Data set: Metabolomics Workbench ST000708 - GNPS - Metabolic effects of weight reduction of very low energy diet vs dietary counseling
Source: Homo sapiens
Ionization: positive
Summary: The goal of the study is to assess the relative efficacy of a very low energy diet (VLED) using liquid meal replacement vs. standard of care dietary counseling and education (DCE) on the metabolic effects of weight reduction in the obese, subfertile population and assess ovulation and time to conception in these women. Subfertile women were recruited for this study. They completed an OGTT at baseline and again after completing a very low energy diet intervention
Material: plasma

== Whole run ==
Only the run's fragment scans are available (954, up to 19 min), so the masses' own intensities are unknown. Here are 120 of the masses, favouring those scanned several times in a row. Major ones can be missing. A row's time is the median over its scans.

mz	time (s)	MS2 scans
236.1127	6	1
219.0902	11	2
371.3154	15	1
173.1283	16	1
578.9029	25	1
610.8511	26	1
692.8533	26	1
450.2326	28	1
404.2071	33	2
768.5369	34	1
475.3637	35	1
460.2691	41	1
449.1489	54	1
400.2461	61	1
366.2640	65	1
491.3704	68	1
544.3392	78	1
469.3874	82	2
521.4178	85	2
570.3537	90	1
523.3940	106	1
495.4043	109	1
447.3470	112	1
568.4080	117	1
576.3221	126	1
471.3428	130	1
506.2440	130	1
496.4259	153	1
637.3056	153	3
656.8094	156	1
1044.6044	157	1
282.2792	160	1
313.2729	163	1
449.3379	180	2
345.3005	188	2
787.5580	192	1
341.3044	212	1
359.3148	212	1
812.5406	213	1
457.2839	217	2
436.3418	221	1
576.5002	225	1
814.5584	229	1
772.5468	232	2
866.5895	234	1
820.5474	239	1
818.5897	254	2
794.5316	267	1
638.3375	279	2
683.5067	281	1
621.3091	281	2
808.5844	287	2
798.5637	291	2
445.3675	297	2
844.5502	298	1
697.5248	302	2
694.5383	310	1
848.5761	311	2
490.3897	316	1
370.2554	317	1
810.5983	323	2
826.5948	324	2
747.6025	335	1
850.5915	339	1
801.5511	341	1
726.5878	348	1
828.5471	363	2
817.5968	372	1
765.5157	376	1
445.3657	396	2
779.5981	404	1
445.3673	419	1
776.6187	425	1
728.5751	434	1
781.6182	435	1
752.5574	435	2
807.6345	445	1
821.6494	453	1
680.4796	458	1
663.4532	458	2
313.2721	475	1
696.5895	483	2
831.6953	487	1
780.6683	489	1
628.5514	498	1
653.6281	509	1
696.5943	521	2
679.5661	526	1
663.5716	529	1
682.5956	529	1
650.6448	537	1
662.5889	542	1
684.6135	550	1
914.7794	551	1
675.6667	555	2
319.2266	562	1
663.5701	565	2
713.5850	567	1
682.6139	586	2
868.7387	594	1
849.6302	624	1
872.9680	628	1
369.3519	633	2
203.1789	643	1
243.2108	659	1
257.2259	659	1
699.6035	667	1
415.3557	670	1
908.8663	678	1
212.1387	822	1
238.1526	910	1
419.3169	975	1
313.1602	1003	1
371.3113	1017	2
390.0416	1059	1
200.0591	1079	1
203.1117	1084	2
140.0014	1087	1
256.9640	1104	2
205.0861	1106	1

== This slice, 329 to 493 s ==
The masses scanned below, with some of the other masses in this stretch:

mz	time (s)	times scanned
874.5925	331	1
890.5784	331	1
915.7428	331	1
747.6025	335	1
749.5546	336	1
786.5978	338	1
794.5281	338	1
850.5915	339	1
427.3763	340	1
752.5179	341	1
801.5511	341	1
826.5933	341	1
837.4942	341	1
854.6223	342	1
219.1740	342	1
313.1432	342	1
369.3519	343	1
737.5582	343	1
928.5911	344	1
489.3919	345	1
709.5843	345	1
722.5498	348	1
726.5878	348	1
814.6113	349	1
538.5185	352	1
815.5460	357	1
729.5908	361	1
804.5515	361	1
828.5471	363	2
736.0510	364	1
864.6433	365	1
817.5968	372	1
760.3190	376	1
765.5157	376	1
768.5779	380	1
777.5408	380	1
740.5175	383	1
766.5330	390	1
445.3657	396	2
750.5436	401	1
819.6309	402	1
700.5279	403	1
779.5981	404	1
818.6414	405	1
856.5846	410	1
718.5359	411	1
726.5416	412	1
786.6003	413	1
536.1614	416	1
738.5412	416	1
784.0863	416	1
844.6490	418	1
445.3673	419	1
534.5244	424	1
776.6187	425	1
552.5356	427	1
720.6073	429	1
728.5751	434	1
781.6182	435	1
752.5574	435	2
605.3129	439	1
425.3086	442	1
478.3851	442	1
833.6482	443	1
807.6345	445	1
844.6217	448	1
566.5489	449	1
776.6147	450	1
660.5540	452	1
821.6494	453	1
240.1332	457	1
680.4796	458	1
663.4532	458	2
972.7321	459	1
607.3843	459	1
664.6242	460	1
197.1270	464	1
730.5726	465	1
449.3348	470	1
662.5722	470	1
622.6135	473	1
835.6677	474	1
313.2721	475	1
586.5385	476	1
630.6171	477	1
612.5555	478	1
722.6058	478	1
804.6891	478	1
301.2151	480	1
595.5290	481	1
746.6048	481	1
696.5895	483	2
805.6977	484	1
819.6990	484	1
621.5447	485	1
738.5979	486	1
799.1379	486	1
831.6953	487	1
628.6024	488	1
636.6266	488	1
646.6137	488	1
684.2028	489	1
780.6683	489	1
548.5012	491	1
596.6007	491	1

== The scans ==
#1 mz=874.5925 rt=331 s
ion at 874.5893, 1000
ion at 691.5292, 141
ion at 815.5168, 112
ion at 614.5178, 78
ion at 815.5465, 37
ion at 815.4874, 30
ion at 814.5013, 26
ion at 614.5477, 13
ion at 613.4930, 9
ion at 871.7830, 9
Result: Likely the lipid PC 40:5;O (C48H86NO9P, [M+Na]+).
Annotated peaks: 815.5168 C45H77NaO9P+ (loss of C3H9N); 815.5465 C45H79NNaO8P+•; 874.5893 C48H86NNaO9P+ precursor

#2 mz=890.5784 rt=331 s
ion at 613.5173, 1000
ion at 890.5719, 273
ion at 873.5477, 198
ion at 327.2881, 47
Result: Level 3: PI 37:4 | C46H81O13P | [M+NH4]+.
Annotated peaks: 327.2881 C20H39O3+; 613.5173 C40H69O4+; 873.5477 C46H82O13P+ (loss of NH3); 890.5719 C46H85NO13P+ precursor

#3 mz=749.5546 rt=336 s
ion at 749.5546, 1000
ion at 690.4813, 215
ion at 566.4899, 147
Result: C41H79N2NaO6P+; most likely C41H79N2O6P as [M+Na]+. No structure assigned. Likely class: Sphingolipids.
Annotated peaks: 690.4813 C38H70NNaO6P+ (loss of C3H9N); 749.5546 C41H79N2NaO6P+ precursor

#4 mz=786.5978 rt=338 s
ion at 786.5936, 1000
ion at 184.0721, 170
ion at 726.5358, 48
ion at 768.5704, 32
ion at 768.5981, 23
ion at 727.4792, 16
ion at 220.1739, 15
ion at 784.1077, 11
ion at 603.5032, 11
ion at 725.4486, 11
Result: Lipid: PC 36:2 (C44H84NO8P, [M+H]+).
Annotated peaks: 184.0721 C5H15NO4P+; 768.5704 C44H81O8P+•; 786.5936 C44H85NO8P+ precursor

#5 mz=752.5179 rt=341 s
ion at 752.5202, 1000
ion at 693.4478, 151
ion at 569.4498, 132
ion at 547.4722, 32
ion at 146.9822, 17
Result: C40H76NNaO8P+; most likely C40H76NO8P as [M+Na]+. No structure assigned. Likely class: Glycerophospholipids.
Annotated peaks: 146.9822 C2H5NaO4P+; 693.4478 C37H67NaO8P+ (loss of C3H9N); 752.5202 C40H76NNaO8P+ precursor

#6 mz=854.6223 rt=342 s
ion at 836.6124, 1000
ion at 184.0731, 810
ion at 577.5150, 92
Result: Tentatively the lipid PC 40:4;O (C48H88NO9P, [M+H]+).
Annotated peaks: 184.0731 C5H15NO4P+; 836.6124 C48H87NO8P+ (loss of H2O)

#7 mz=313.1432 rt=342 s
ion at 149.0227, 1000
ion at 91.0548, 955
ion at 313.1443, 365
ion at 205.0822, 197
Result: Benzyl butyl phthalate, CCCCOC(=O)c1ccccc1C(=O)OCc1ccccc1 or a close isomer (C19H20O4, [M+H]+). Likely class: Benzene and substituted derivatives.
Chance of each structure for C19H20O4 [M+H]+: Benzyl butyl phthalate, CCCCOC(=O)c1ccccc1C(=O)OCc1ccccc1, p=0.45; none of these, p=0.55
Annotated peaks: 91.0548 C7H7+; 149.0227 C8H5O3+ (loss of C11H16O); 313.1443 C19H21O4+ precursor

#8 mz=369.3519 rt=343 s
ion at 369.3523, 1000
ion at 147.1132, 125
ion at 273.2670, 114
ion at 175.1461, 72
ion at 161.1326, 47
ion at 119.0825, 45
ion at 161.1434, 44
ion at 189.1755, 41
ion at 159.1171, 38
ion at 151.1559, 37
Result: Best ion formula, uncertain: C27H45+.

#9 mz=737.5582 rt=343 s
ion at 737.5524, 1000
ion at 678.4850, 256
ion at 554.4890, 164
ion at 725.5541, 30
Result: C40H79N2NaO6P+; most likely C40H79N2O6P as [M+Na]+. No structure assigned.
Annotated peaks: 554.4890 C35H65NNaO2+ (loss of C5H14NO4P); 678.4850 C37H70NNaO6P+ (loss of C3H9N); 737.5524 C40H79N2NaO6P+ precursor

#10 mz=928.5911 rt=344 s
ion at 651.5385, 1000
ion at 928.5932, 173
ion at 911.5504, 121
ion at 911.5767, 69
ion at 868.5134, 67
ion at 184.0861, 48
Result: Level 3: PI 40:6 | C49H83O13P | [M+NH4]+.

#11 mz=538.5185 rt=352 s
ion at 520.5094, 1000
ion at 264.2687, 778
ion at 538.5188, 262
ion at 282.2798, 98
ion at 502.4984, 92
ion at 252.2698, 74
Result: ceramide; Cer 18:1;O2/16:0; C34H67NO3; [M+H]+.
Annotated peaks: 252.2698 C17H34N+; 264.2687 C18H34N+; 282.2798 C18H36NO+; 502.4984 C34H64NO+ (loss of 2 H2O); 520.5094 C34H66NO2+ (loss of H2O); 538.5188 C34H68NO3+ precursor

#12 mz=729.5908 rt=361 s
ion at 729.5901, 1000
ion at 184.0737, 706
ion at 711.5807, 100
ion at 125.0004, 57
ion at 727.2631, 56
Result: sphingomyelin; SM 36:2;O2; C41H81N2O6P; [M+H]+. Only the total of carbons and double bonds is known.
Annotated peaks: 125.0004 C2H6O4P+; 184.0737 C5H15NO4P+; 711.5807 C41H80N2O5P+ (loss of H2O); 729.5901 C41H82N2O6P+ precursor

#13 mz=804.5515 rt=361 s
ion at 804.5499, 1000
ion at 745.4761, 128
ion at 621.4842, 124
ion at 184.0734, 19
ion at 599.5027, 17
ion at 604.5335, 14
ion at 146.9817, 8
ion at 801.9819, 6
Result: C44H80NNaO8P+; most likely C44H80NO8P as [M+Na]+. No structure assigned. Likely class: Glycerophospholipids.
Annotated peaks: 146.9817 C2H5NaO4P+; 745.4761 C41H71NaO8P+ (loss of C3H9N); 804.5499 C44H80NNaO8P+ precursor

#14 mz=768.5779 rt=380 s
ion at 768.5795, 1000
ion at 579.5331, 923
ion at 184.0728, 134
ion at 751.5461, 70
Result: phosphatidylglycerol (or its isomer BMP); PG 34:0; C40H79O10P; [M+NH4]+. Sum composition; the individual chains are not resolved.
Annotated peaks: 579.5331 C37H71O4+; 751.5461 C40H80O10P+ (loss of NH3); 768.5795 C40H83NO10P+ precursor

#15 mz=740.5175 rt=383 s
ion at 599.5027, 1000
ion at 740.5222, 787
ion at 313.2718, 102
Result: Composition C41H75NO8P+; not identified further. Likely class: Glycerophospholipids.
Annotated peaks: 313.2718 C19H37O3+; 599.5027 C39H67O4+ (loss of C2H8NO4P); 740.5222 C41H75NO8P+ precursor

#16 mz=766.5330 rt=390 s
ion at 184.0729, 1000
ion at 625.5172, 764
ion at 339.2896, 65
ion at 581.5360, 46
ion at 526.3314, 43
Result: Composition C43H77NO8P+; not identified further. Likely class: Glycerophospholipids.
Annotated peaks: 184.0729 C5H15NO4P+; 339.2896 C21H39O3+; 526.3314 C28H49NO6P+

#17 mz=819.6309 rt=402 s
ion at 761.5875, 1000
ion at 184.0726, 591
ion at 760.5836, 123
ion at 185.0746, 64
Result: Tentatively the lipid SM 43:6;O2 (C48H87N2O6P, [M+H]+).
Annotated peaks: 184.0726 C5H15NO4P+; 760.5836 C45H81N2O5P+•; 761.5875 C46H82O6P+ (loss of C2H6N2)

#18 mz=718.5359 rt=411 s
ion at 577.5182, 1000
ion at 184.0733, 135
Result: Composition C39H77NO8P+; not identified further. Likely class: Glycerophospholipids.
Annotated peaks: 184.0733 C5H15NO4P+; 577.5182 C37H69O4+ (loss of C2H8NO4P)

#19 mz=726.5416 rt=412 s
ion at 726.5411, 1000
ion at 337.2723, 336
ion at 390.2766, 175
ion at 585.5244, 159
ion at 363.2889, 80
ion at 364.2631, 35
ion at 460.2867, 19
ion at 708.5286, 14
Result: [M+H]+ of PE O-36:4, C41H76NO7P.
Annotated peaks: 337.2723 C21H37O3+; 363.2889 C23H39O3+; 585.5244 C39H69O3+ (loss of C2H8NO4P); 708.5286 C41H75NO6P+ (loss of H2O); 726.5411 C41H77NO7P+ precursor

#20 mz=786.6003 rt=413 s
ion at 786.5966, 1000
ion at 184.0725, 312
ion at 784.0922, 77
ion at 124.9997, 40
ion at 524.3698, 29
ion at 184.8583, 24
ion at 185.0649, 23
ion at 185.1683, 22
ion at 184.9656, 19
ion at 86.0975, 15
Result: Level 3: PC 36:2 | C44H84NO8P | [M+H]+.
Annotated peaks: 124.9997 C2H6O4P+; 184.0725 C5H15NO4P+; 524.3698 C26H55NO7P+; 786.5966 C44H85NO8P+ precursor

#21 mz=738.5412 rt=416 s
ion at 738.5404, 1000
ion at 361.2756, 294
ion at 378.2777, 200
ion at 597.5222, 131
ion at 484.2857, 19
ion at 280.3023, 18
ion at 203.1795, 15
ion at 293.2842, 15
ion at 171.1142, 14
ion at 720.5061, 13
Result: C42H77NO7P+; most likely C42H76NO7P as [M+H]+. No structure assigned. Likely class: Glycerophospholipids.
Annotated peaks: 203.1795 C15H23+; 293.2842 C20H37O+; 597.5222 C40H69O3+ (loss of C2H8NO4P); 738.5404 C42H77NO7P+ precursor

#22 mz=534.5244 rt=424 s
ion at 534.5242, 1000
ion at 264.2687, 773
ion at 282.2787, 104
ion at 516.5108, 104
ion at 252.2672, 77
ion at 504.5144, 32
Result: Composition C35H68NO2+; not identified further. Likely class: Sphingolipids.
Annotated peaks: 252.2672 C17H34N+; 264.2687 C18H34N+; 282.2787 C18H36NO+; 504.5144 C34H66NO+ (loss of CH2O); 516.5108 C35H66NO+ (loss of H2O); 534.5242 C35H68NO2+ precursor

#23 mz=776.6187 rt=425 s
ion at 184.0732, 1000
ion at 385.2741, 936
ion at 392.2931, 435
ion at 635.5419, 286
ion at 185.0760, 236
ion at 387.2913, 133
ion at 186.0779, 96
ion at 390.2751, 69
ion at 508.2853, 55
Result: PC 35:0, C43H86NO8P, [M+H]+; phosphatidylcholine by its class-specific fragments. Only the total of carbons and double bonds is known.
Annotated peaks: 184.0732 C5H15NO4P+; 385.2741 C25H37O3+; 390.2751 C20H41NO4P+

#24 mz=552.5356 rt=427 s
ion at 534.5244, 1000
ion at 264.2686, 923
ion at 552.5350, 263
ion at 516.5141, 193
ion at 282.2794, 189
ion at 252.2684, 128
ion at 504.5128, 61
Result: [M+H]+ of Cer 18:1;O2/17:0, C35H69NO3 (rule-based lipid annotation). Double-bond positions are not determined.
Annotated peaks: 252.2684 C17H34N+; 264.2686 C18H34N+; 282.2794 C18H36NO+; 504.5128 C34H66NO+ (loss of CH4O2); 516.5141 C35H66NO+ (loss of 2 H2O); 534.5244 C35H68NO2+ (loss of H2O); 552.5350 C35H70NO3+ precursor

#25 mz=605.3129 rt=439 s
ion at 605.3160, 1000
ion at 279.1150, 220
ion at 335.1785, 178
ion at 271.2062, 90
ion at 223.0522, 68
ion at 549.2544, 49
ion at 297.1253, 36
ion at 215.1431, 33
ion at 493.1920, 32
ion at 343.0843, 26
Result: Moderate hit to Bis (2,4-di-tert-butylphenyl) pentaerythritol diphosphite, CC(C)(C)c1ccc(OP2OCC3(CO2)COP(Oc2ccc(C(C)(C)C)cc2C(C)(C)C)OC3)c(C(C)(C)C)c1; C33H50O6P2 as [M+H]+. The formula is firmer than the structure.
Annotated peaks: 215.1431 C15H19O+; 223.0522 C11H12O3P+; 271.2062 C19H27O+; 335.1785 C19H28O3P+; 605.3160 C33H51O6P2+ precursor

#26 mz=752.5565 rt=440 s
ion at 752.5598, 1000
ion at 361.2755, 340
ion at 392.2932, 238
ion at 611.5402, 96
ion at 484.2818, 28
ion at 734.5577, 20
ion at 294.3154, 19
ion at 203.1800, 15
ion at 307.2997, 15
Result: [M+H]+ of PE O-38:5, C43H78NO7P.
Annotated peaks: 203.1800 C15H23+; 294.3154 C20H40N+; 307.2997 C21H39O+; 361.2755 C23H37O3+; 484.2818 C25H43NO6P+; 611.5402 C41H71O3+ (loss of C2H8NO4P); 752.5598 C43H79NO7P+ precursor

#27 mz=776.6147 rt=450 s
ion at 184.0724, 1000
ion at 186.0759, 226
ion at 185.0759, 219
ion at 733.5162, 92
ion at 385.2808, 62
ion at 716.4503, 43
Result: Lipid: PC 35:0 (C43H86NO8P, [M+H]+). Sum composition; the individual chains are not resolved.
Annotated peaks: 184.0724 C5H15NO4P+

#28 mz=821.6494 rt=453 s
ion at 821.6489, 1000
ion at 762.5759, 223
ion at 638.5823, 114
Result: C46H91N2NaO6P+; most likely C46H91N2O6P as [M+Na]+. No structure assigned. Likely class: Sphingolipids.
Annotated peaks: 762.5759 C43H82NNaO6P+ (loss of C3H9N); 821.6489 C46H91N2NaO6P+ precursor

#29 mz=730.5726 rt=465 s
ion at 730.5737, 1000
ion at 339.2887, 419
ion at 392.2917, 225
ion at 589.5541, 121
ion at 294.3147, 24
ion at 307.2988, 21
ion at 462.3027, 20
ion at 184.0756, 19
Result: Tentatively the lipid PE O-36:2 (C41H80NO7P, [M+H]+).
Annotated peaks: 184.0756 C12H10NO+; 294.3147 C20H40N+; 307.2988 C21H39O+; 339.2887 C21H39O3+; 392.2917 C20H43NO4P+; 589.5541 C39H73O3+ (loss of C2H8NO4P); 730.5737 C41H81NO7P+ precursor

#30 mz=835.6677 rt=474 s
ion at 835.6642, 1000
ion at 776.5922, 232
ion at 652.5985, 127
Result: [M+Na]+ of SM 42:2;O2, C47H93N2O6P.
Annotated peaks: 776.5922 C44H84NNaO6P+ (loss of C3H9N); 835.6642 C47H93N2NaO6P+ precursor

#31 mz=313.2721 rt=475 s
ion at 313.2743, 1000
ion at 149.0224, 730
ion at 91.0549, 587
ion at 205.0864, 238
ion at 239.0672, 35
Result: Best ion formula, uncertain: C19H37O3+. A better scan would help confirm this.

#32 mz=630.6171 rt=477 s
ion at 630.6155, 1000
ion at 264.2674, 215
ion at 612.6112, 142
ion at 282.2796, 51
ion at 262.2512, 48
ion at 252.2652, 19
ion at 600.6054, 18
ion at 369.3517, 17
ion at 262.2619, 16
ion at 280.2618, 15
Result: [M+H-H2O]+ of Cer 18:1;O2/24:1, C42H81NO3 (rule-based lipid annotation). Double-bond positions are not determined.
Annotated peaks: 262.2512 C18H32N+; 264.2674 C18H34N+; 280.2618 C18H34NO+; 282.2796 C18H36NO+; 600.6054 C41H78NO+ (loss of CH2O); 612.6112 C42H78NO+ (loss of H2O); 630.6155 C42H80NO2+ precursor

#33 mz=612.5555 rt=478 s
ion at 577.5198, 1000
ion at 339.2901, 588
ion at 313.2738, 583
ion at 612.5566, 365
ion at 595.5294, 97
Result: diacylglycerol; DG 16:0_18:1; C37H70O5; [M+NH4]+.
Annotated peaks: 313.2738 C19H37O3+; 339.2901 C21H39O3+; 577.5198 C37H69O4+ (loss of H2O + NH3); 595.5294 C37H71O5+ (loss of NH3); 612.5566 C37H74NO5+ precursor

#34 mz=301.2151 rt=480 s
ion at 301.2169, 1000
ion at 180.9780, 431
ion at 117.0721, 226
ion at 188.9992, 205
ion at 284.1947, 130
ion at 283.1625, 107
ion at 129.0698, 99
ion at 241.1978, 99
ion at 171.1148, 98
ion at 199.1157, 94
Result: By mass alone: 129.0698 C10H9+.

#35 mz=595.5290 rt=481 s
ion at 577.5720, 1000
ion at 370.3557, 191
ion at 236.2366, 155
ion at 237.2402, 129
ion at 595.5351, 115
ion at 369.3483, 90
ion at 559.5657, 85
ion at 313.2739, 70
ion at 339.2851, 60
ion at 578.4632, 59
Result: Appears at about the same time as scan 33, and together they fit one molecule, C37H70O5, as [M+NH4]+ there and [M+H]+ here. The ion is then C37H71O5+.

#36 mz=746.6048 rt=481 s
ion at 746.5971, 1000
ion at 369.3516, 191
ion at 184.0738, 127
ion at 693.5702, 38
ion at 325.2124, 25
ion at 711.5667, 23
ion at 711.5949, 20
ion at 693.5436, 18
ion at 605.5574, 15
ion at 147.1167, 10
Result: ether phosphatidylcholine; PC O-34:1; C42H84NO7P; [M+H]+.
Annotated peaks: 147.1167 C11H15+; 184.0738 C5H15NO4P+; 325.2124 C15H34O5P+; 369.3516 C27H45+; 711.5667 C42H80O6P+ (loss of H2O + NH3); 746.5971 C42H85NO7P+ precursor

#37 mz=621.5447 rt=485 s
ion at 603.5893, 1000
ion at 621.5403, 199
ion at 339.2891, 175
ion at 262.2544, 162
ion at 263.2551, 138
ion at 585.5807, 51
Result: Best ion formula, uncertain: C39H73O5+. Some main peaks are unassigned, so the spectrum may be mixed.

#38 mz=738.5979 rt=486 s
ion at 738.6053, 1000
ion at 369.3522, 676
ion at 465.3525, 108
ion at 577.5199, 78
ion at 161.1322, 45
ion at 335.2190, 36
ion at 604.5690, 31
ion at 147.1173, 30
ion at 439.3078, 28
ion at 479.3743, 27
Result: Tentatively CCCCCC(O)C=CC1C(O)CC(=O)C1CC=CCCCC(=O)OC1CCC2(C)C(=CCC3C2CCC2(C)C(C(C)CCCC(C)C)CCC32)C1 or a related isomer (C47H76O5, [M+NH4]+). Likely class: Steroids and steroid derivatives.
Chance of each structure for C47H76O5 [M+NH4]+: CCCCCC(O)C=CC1C(O)CC(=O)C1CC=CCCCC(=O)OC1CCC2(C)C(=CCC3C2CCC2(C)C(C(C)CCCC(C)C)CCC32)C1, p=0.19; none of these, p=0.81
Annotated peaks: 147.1173 C11H15+; 161.1322 C12H17+; 369.3522 C27H45+; 479.3743 C29H51O5+; 577.5199 C37H69O4+ (loss of C10H11NO); 604.5690 C39H74NO3+ (loss of C8H6O2); 738.6053 C47H80NO5+ precursor

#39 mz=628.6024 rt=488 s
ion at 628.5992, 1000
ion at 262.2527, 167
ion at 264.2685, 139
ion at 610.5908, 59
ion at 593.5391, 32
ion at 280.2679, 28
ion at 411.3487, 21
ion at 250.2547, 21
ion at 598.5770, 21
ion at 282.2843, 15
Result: Composition C42H78NO2+; not identified further. A better scan would help confirm this.
Annotated peaks: 262.2527 C18H32N+; 264.2685 C18H34N+; 610.5908 C42H76NO+ (loss of H2O); 628.5992 C42H78NO2+ precursor

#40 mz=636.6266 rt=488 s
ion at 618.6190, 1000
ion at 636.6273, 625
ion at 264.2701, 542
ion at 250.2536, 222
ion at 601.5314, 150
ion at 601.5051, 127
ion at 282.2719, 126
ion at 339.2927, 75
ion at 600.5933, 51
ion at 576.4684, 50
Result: Tentatively the lipid Cer 41:1;O2 (C41H81NO3, [M+H]+).
Annotated peaks: 250.2536 C17H32N+; 264.2701 C18H34N+; 618.6190 C41H80NO2+ (loss of H2O); 636.6273 C41H82NO3+ precursor

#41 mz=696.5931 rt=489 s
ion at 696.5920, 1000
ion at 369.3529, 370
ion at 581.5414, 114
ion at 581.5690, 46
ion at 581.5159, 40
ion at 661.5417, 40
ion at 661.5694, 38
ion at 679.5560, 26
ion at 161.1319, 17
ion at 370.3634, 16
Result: C45H78NO4+; most likely C45H74O4 as [M+NH4]+. No structure assigned. Likely class: Steroids and steroid derivatives.
Annotated peaks: 161.1319 C12H17+; 369.3529 C27H45+; 581.5159 C39H67NO2+•; 581.5690 C41H73O+ (loss of C4H5NO3); 696.5920 C45H78NO4+ precursor

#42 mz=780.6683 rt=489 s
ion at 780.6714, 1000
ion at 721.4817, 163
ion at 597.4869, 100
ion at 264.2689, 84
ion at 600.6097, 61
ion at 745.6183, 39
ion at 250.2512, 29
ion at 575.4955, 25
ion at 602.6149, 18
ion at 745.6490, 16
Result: Best ion formula, uncertain: C47H90NO7+. A better scan would help confirm this.

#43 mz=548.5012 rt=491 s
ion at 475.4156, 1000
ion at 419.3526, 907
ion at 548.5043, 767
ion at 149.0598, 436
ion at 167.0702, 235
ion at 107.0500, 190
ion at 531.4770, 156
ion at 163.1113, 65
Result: Likely Irganox 1076, CCCCCCCCCCCCCCCCCCOC(=O)CCc1cc(C(C)(C)C)c(O)c(C(C)(C)C)c1 or a close isomer (C35H62O3, [M+NH4]+). Likely class: Fatty Acyls.
Chance of each structure for C35H62O3 [M+NH4]+: Irganox 1076, CCCCCCCCCCCCCCCCCCOC(=O)CCc1cc(C(C)(C)C)c(O)c(C(C)(C)C)c1, p=0.39; octadecyl 3-(2,3-ditert-butyl-4-hydroxyphenyl)propanoate, CCCCCCCCCCCCCCCCCCOC(=O)CCc1ccc(O)c(C(C)(C)C)c1C(C)(C)C, p=0.03; none of these, p=0.58
Annotated peaks: 107.0500 C7H7O+; 149.0598 C9H9O2+; 163.1113 C11H15O+; 167.0702 C9H11O3+; 419.3526 C27H47O3+ (loss of C8H19N); 475.4156 C31H55O3+ (loss of C4H11N); 531.4770 C35H63O3+ (loss of NH3); 548.5043 C35H66NO3+ precursor

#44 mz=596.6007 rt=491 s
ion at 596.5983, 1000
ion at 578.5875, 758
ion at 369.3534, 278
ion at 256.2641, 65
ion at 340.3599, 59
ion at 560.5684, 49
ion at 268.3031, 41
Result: Likely the lipid Cer 38:0;O2 (C38H77NO3, [M+H]+).
Annotated peaks: 256.2641 C16H34NO+; 578.5875 C38H76NO2+ (loss of H2O); 596.5983 C38H78NO3+ precursor

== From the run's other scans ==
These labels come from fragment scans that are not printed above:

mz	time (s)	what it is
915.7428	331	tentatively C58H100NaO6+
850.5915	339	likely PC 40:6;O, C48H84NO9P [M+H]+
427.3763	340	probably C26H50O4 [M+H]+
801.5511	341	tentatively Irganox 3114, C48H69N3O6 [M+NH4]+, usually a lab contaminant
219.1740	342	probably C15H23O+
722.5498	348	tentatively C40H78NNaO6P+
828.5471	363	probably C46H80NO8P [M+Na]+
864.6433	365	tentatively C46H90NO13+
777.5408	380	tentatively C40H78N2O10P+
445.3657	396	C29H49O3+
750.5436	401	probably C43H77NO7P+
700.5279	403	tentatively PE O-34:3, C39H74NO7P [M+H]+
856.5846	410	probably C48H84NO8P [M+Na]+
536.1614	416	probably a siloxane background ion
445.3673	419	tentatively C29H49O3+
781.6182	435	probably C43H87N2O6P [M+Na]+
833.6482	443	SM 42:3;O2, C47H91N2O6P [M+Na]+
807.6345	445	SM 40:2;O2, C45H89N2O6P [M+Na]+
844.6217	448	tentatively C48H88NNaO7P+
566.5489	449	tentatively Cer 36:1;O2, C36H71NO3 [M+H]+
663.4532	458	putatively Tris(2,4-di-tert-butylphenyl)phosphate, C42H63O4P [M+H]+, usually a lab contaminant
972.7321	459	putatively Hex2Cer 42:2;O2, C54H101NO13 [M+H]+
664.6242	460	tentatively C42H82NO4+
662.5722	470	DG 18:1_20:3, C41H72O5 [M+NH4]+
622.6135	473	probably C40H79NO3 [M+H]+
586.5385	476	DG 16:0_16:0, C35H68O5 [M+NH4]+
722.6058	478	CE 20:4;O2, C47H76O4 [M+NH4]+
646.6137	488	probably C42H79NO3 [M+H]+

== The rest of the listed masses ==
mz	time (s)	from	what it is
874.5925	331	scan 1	likely PC 40:5;O, C48H86NO9P [M+Na]+
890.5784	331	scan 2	PI 37:4, C46H81O13P [M+NH4]+
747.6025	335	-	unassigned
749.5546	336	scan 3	probably C41H79N2O6P [M+Na]+
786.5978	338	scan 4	PC 36:2, C44H84NO8P [M+H]+
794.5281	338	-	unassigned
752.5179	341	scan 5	probably C40H76NO8P [M+Na]+
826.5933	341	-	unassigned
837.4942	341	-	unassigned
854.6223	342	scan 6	tentatively PC 40:4;O, C48H88NO9P [M+H]+
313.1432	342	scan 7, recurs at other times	Benzyl butyl phthalate or an isomer, C19H20O4 [M+H]+, usually a lab contaminant (perhaps background, or a peak's tail)
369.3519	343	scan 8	tentatively C27H45+
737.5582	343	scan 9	probably C40H79N2O6P [M+Na]+
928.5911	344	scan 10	PI 40:6, C49H83O13P [M+NH4]+
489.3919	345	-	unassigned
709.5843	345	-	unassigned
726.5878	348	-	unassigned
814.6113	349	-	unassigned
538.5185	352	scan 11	Cer 18:1;O2/16:0, C34H67NO3 [M+H]+
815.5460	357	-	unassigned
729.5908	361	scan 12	SM 36:2;O2, C41H81N2O6P [M+H]+
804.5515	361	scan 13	probably C44H80NO8P [M+Na]+
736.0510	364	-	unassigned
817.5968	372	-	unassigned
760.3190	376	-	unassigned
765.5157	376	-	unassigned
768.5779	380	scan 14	PG 34:0 or its isomer BMP, C40H79O10P [M+NH4]+
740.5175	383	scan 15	C41H75NO8P+
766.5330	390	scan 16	C43H77NO8P+
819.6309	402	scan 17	tentatively SM 43:6;O2, C48H87N2O6P [M+H]+
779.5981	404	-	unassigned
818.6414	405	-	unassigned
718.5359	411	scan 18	C39H77NO8P+
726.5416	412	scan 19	PE O-36:4, C41H76NO7P [M+H]+
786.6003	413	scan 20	PC 36:2, C44H84NO8P [M+H]+
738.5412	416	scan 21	probably C42H76NO7P [M+H]+
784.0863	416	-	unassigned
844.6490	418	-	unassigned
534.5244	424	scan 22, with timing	probably [M+H-H2O]+ of the molecule that gives 552.5356 (Cer 18:1;O2/17:0)
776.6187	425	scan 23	PC 35:0, C43H86NO8P [M+H]+
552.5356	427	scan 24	Cer 18:1;O2/17:0, C35H69NO3 [M+H]+
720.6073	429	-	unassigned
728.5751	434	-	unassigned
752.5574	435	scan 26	PE O-38:5, C43H78NO7P [M+H]+
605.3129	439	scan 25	tentatively Bis (2,4-di-tert-butylphenyl) pentaerythritol diphosphite or an isomer, C33H50O6P2 [M+H]+, usually a lab contaminant
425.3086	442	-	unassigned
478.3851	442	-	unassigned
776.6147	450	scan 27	PC 35:0, C43H86NO8P [M+H]+
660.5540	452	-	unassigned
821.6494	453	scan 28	probably C46H91N2O6P [M+Na]+
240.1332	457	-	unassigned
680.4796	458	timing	probably [M+NH4]+ of the molecule that gives 663.4532 (putatively Tris(2,4-di-tert-butylphenyl)phosphate), usually a lab contaminant
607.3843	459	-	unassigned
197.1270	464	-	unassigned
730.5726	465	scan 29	tentatively PE O-36:2, C41H80NO7P [M+H]+
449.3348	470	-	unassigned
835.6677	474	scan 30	SM 42:2;O2, C47H93N2O6P [M+Na]+
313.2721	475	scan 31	tentatively C19H37O3+
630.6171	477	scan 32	Cer 18:1;O2/24:1, C42H81NO3 [M+H-H2O]+
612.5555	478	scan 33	DG 16:0_18:1, C37H70O5 [M+NH4]+
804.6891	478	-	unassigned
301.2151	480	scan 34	unassigned
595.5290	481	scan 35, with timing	probably [M+H]+ of the molecule that gives 612.5555 (DG 16:0_18:1)
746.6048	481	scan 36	PC O-34:1, C42H84NO7P [M+H]+
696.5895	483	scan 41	probably C45H74O4 [M+NH4]+
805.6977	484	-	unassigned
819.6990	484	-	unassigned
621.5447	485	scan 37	tentatively C39H73O5+ (the spectrum may be mixed)
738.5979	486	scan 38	tentatively CCCCCC(O)C=CC1C(O)CC(=O)C1CC=CCCCC(=O)OC1CCC2(C)C(=CCC3C2CCC2(C)C(C(C)CCCC(C)C)CCC32)C1 or an isomer, C47H76O5 [M+NH4]+
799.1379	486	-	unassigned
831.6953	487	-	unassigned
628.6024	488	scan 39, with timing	probably [M+H-H2O]+ of the molecule that gives 646.6137 (C42H79NO3)
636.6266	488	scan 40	tentatively Cer 41:1;O2, C41H81NO3 [M+H]+
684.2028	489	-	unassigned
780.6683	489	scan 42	tentatively C47H90NO7+
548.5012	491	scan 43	likely Irganox 1076 or an isomer, C35H62O3 [M+NH4]+, usually a lab contaminant
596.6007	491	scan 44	likely Cer 38:0;O2, C38H77NO3 [M+H]+

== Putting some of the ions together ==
- At 427 s, 2 masses probably come from one molecule, Cer 18:1;O2/17:0 (C35H69NO3): 552.5356 [M+H]+ and 534.5244 [M+H-H2O]+.
- At 458 s, 2 masses probably come from one molecule, putatively Tris(2,4-di-tert-butylphenyl)phosphate (C42H63O4P), usually a lab contaminant: 663.4532 [M+H]+ and 680.4796 [M+NH4]+.
- At 478 s, 2 masses probably come from one molecule, DG 16:0_18:1 (C37H70O5): 612.5555 [M+NH4]+ and 595.5290 [M+H]+.
- At 488 s, 2 masses probably come from one molecule, C42H79NO3: 646.6137 [M+H]+ and 628.6024 [M+H-H2O]+.